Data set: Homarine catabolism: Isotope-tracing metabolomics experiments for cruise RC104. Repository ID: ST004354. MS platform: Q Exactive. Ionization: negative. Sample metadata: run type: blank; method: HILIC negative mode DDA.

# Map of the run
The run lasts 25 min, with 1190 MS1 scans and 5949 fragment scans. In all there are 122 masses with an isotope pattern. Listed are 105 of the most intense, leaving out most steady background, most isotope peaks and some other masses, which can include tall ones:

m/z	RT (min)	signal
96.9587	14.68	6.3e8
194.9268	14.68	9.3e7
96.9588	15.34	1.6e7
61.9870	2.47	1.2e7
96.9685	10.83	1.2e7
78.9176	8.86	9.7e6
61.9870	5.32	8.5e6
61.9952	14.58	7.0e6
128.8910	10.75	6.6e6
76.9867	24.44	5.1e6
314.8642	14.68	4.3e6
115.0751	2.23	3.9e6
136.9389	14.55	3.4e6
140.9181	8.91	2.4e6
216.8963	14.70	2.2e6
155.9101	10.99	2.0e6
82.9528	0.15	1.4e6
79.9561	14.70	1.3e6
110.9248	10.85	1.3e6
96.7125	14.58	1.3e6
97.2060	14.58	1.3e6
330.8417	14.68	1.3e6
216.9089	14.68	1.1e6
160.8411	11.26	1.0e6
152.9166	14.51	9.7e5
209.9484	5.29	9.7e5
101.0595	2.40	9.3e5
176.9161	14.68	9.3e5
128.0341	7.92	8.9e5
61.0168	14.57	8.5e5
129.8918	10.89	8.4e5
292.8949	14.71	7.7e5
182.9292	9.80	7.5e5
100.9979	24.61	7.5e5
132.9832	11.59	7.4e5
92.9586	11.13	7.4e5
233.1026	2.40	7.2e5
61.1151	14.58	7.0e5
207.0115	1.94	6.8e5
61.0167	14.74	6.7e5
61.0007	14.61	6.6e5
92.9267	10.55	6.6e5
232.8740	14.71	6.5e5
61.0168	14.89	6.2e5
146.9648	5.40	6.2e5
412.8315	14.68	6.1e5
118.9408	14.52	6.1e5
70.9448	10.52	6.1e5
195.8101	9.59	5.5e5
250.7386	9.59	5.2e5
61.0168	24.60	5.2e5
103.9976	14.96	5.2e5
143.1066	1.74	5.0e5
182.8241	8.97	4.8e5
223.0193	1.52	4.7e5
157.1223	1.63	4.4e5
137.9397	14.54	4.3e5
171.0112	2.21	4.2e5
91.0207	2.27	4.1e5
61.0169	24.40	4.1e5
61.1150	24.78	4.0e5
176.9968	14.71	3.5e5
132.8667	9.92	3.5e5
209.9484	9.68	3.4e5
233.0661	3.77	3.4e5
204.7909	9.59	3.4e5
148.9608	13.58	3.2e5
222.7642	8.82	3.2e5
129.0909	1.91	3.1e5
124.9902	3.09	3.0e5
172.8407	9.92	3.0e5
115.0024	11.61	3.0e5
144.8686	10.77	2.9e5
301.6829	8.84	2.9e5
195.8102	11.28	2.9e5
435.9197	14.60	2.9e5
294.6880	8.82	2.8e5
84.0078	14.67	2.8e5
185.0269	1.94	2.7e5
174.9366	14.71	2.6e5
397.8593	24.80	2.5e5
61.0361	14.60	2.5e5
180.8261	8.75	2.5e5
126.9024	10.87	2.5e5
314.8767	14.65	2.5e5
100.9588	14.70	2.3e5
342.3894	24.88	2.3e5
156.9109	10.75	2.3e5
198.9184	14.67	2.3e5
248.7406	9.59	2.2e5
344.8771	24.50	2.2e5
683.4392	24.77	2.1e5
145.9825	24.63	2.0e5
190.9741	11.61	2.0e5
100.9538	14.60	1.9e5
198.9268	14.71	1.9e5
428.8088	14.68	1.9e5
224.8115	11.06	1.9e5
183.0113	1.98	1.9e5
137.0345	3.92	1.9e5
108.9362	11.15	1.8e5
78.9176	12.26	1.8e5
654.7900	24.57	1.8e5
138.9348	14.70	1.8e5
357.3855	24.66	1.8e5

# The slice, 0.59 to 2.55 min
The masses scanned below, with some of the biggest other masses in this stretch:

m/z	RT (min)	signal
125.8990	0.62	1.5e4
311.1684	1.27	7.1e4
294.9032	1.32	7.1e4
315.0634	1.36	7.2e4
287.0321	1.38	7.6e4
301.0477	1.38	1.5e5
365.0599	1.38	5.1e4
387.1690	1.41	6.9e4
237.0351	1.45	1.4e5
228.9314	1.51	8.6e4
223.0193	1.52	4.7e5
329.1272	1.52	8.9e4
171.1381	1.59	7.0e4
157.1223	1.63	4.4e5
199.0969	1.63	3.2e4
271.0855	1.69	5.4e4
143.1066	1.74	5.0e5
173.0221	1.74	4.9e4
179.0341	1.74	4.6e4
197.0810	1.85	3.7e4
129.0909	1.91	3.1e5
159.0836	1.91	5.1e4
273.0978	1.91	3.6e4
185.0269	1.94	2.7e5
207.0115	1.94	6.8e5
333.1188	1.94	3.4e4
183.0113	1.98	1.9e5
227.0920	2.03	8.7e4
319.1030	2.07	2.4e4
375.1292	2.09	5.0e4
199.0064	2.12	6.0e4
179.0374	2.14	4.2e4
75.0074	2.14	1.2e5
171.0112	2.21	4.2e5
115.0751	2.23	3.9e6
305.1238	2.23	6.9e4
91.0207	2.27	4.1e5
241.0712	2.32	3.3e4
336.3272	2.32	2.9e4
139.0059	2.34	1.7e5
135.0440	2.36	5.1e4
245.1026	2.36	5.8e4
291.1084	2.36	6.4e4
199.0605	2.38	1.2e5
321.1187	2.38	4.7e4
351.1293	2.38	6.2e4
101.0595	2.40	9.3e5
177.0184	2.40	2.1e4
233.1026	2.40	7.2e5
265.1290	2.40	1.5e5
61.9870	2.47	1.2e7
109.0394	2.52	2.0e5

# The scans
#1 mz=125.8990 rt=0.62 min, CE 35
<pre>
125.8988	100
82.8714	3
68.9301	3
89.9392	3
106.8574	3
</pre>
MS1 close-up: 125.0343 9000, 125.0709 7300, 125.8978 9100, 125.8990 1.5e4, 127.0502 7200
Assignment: Reads as inorganic or metal-containing ion.

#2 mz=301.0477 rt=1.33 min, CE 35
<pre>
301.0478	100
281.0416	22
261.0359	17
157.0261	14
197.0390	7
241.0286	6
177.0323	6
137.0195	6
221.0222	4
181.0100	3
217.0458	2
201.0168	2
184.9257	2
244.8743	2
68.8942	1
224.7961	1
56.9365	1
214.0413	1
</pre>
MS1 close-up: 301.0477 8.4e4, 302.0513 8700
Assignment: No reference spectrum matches. No formula scored well. Neutral losses: HF to 281.0416, C2H4O2 to 241.0286.

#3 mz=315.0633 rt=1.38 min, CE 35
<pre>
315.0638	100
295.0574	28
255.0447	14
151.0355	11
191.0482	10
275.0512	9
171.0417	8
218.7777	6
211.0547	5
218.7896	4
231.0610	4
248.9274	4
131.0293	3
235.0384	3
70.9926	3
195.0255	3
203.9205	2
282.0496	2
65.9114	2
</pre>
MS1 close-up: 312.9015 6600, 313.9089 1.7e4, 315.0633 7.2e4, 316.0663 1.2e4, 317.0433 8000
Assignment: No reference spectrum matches. No formula scored well. Neutral losses: HF to 295.0574.

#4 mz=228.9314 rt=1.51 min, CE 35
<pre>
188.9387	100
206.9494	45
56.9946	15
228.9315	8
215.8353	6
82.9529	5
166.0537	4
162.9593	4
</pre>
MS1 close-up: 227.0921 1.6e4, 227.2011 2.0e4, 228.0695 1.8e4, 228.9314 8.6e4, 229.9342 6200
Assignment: Reads as inorganic or metal-containing ion.

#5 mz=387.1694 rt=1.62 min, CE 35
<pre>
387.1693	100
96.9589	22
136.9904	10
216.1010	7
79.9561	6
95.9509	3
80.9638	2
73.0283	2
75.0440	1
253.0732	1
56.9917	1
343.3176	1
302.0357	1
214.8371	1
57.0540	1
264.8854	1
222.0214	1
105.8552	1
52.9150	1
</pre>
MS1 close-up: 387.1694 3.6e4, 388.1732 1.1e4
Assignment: C15H31O9S-; most likely C15H32O9S as [M-H]-. No structure assigned.

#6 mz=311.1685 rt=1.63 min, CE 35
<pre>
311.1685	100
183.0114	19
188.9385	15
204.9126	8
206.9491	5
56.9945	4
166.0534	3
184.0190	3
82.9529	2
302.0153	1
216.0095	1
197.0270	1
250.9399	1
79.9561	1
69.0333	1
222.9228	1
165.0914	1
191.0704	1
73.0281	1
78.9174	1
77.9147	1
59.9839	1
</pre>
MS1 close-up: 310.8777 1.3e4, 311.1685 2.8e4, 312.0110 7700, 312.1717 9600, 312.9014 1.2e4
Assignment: C17H27O3S-; most likely C17H28O3S as [M-H]-. No structure assigned.

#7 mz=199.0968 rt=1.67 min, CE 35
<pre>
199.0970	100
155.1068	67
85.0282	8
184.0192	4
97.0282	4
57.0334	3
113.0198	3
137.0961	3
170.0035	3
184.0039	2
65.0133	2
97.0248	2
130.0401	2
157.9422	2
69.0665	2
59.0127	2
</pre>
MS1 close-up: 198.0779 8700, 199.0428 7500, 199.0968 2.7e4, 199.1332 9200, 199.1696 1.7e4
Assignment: Ion formula probably C10H15O4-. The spectrum may be mixed.

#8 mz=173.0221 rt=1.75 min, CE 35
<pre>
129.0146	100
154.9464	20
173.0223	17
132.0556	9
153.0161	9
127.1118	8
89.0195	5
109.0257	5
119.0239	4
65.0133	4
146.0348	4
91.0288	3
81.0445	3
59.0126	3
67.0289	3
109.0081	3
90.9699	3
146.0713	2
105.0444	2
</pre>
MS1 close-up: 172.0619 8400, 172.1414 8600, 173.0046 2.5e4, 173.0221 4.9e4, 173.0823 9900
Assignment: Ion formula probably C8H6NaO3-. This ion alone may not settle the call. Some main peaks are unassigned, so the spectrum may be mixed. The spectrum may be mixed.

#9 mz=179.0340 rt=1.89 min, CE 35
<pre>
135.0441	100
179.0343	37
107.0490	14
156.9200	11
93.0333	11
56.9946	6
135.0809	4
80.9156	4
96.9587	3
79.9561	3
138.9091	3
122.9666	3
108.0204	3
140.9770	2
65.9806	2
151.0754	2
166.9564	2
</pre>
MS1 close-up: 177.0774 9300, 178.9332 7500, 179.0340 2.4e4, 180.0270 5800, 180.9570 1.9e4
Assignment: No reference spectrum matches. No formula scored well. Neutral losses: CO2 to 135.0441, C3H2O3 to 93.0333.

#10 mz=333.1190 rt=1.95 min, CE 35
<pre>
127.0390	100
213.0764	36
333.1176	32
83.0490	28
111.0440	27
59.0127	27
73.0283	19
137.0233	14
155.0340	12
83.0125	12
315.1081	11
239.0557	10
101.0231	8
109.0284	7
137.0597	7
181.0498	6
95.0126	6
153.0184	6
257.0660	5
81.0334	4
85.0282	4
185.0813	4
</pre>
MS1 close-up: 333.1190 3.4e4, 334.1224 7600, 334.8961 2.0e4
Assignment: C14H21O9-; most likely C14H22O9 as [M-H]-. No structure assigned.

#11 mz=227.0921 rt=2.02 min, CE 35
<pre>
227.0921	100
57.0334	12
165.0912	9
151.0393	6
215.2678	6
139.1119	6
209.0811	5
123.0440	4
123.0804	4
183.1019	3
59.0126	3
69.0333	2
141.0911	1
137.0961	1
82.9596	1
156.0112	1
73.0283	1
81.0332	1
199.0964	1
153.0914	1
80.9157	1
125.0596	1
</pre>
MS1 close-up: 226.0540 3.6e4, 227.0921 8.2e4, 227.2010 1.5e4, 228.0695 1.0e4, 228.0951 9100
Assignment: Ion formula probably C11H15O5-.

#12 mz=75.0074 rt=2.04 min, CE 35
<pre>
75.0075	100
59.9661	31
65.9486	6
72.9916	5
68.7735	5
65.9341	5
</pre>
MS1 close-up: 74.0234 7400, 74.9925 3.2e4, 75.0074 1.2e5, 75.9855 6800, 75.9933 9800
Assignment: Reads as inorganic or metal-containing ion.

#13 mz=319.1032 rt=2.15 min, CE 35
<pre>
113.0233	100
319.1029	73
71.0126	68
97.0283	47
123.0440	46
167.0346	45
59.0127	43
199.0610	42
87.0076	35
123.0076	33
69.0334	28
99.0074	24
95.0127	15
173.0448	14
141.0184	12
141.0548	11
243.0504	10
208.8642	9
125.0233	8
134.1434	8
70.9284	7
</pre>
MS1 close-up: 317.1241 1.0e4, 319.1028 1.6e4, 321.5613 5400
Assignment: Ion formula probably C13H19O9-.

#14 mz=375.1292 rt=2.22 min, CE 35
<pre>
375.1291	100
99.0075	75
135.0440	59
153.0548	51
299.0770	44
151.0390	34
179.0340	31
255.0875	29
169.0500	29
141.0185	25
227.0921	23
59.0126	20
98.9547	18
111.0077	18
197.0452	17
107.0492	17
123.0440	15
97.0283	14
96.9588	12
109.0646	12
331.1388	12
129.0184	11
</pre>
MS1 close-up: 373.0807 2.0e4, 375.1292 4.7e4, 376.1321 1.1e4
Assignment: Ion formula C16H23O10-; adduct and structure open.

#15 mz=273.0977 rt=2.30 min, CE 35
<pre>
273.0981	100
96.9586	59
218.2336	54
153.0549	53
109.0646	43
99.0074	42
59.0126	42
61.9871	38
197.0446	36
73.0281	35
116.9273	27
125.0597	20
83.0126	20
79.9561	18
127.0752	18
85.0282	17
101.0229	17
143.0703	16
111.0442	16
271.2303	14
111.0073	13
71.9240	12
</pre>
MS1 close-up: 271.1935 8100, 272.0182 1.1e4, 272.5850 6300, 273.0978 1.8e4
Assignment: Ion formula probably C12H17O7-.

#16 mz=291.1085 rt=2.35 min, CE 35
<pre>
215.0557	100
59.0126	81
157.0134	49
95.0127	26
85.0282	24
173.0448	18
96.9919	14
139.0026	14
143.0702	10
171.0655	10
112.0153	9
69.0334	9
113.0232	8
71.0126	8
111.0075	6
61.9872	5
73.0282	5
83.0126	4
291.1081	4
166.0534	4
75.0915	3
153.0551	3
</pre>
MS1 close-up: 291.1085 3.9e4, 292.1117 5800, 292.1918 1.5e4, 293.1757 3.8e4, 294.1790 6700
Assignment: Ion formula probably C12H19O8-.

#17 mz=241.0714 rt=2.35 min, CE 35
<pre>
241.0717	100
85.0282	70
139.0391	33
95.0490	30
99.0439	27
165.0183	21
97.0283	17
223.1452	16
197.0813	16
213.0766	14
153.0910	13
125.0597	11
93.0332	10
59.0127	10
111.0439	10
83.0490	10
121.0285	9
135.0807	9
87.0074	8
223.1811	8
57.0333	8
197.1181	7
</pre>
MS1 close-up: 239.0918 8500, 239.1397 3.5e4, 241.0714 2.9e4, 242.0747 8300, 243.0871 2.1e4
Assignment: Ion formula probably C11H13O6-.

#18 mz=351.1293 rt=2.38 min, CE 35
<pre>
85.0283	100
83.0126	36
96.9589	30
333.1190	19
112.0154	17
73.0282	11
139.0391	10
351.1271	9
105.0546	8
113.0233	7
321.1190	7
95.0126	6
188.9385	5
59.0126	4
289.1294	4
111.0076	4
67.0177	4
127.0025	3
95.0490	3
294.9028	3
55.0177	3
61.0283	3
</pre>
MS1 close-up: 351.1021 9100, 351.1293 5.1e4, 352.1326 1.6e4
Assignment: Ion formula probably C14H23O10-.

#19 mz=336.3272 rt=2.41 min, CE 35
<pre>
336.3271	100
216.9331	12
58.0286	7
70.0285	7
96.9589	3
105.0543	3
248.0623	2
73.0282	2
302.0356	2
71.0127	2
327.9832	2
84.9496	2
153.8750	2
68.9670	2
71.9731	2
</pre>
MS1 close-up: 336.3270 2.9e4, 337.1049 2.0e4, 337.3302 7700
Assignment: Ion formula probably C22H42NO-. A better scan would help confirm this.

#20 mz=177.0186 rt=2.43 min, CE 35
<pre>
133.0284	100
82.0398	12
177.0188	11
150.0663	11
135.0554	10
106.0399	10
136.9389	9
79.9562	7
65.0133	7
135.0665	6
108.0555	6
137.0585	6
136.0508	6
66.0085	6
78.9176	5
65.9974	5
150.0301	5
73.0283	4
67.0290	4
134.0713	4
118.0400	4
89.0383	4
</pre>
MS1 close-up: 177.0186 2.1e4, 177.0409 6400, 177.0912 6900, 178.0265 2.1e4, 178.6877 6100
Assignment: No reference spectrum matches. No formula scored well. Neutral losses: CO2 to 133.0284.

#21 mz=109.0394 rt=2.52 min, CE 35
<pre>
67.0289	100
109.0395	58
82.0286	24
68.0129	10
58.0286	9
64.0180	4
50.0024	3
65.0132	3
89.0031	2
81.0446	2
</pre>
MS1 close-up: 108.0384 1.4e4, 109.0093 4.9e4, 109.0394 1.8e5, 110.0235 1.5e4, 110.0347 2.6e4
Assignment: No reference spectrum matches. No formula scored well. Neutral losses: HCN to 82.0286, C2H2O to 67.0289.

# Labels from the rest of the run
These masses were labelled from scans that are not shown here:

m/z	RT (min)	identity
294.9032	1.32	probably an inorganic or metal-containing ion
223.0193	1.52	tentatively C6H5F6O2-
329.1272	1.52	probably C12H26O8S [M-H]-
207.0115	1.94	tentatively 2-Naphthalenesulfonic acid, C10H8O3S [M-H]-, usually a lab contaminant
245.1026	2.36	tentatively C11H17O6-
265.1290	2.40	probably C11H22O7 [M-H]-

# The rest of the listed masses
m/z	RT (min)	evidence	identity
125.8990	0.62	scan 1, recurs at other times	probably an inorganic or metal-containing ion (perhaps background, or a peak's tail)
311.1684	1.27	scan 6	probably C17H28O3S [M-H]-
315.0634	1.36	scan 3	unknown
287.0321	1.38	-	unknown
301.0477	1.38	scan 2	unknown
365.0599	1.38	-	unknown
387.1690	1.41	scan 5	probably C15H32O9S [M-H]-
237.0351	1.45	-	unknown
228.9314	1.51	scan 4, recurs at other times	probably an inorganic or metal-containing ion (perhaps background, or a peak's tail)
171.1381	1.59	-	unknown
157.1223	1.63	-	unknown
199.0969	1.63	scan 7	tentatively C10H15O4- (the spectrum may be mixed)
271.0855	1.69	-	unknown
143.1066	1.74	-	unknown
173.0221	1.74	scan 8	tentatively C8H6NaO3- (the spectrum may be mixed)
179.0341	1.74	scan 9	unknown
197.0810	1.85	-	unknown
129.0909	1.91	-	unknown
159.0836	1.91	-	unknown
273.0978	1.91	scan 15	tentatively C12H17O7-
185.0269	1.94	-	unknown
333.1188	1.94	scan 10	probably C14H22O9 [M-H]-
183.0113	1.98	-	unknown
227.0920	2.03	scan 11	tentatively C11H15O5-
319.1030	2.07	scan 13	tentatively C13H19O9-
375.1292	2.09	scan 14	probably C16H23O10-
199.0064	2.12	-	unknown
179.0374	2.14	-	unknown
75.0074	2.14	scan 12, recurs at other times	probably an inorganic or metal-containing ion (perhaps background, or a peak's tail)
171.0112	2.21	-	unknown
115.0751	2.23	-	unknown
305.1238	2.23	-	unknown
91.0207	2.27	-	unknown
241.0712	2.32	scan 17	tentatively C11H13O6-
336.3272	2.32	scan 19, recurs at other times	tentatively C22H42NO- (perhaps background, or a peak's tail)
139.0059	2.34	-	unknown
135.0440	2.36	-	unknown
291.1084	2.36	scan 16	tentatively C12H19O8-
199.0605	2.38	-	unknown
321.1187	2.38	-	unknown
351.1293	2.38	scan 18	tentatively C14H23O10-
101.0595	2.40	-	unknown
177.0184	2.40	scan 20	unknown
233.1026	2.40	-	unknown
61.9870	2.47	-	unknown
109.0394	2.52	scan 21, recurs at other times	unknown (perhaps background, or a peak's tail)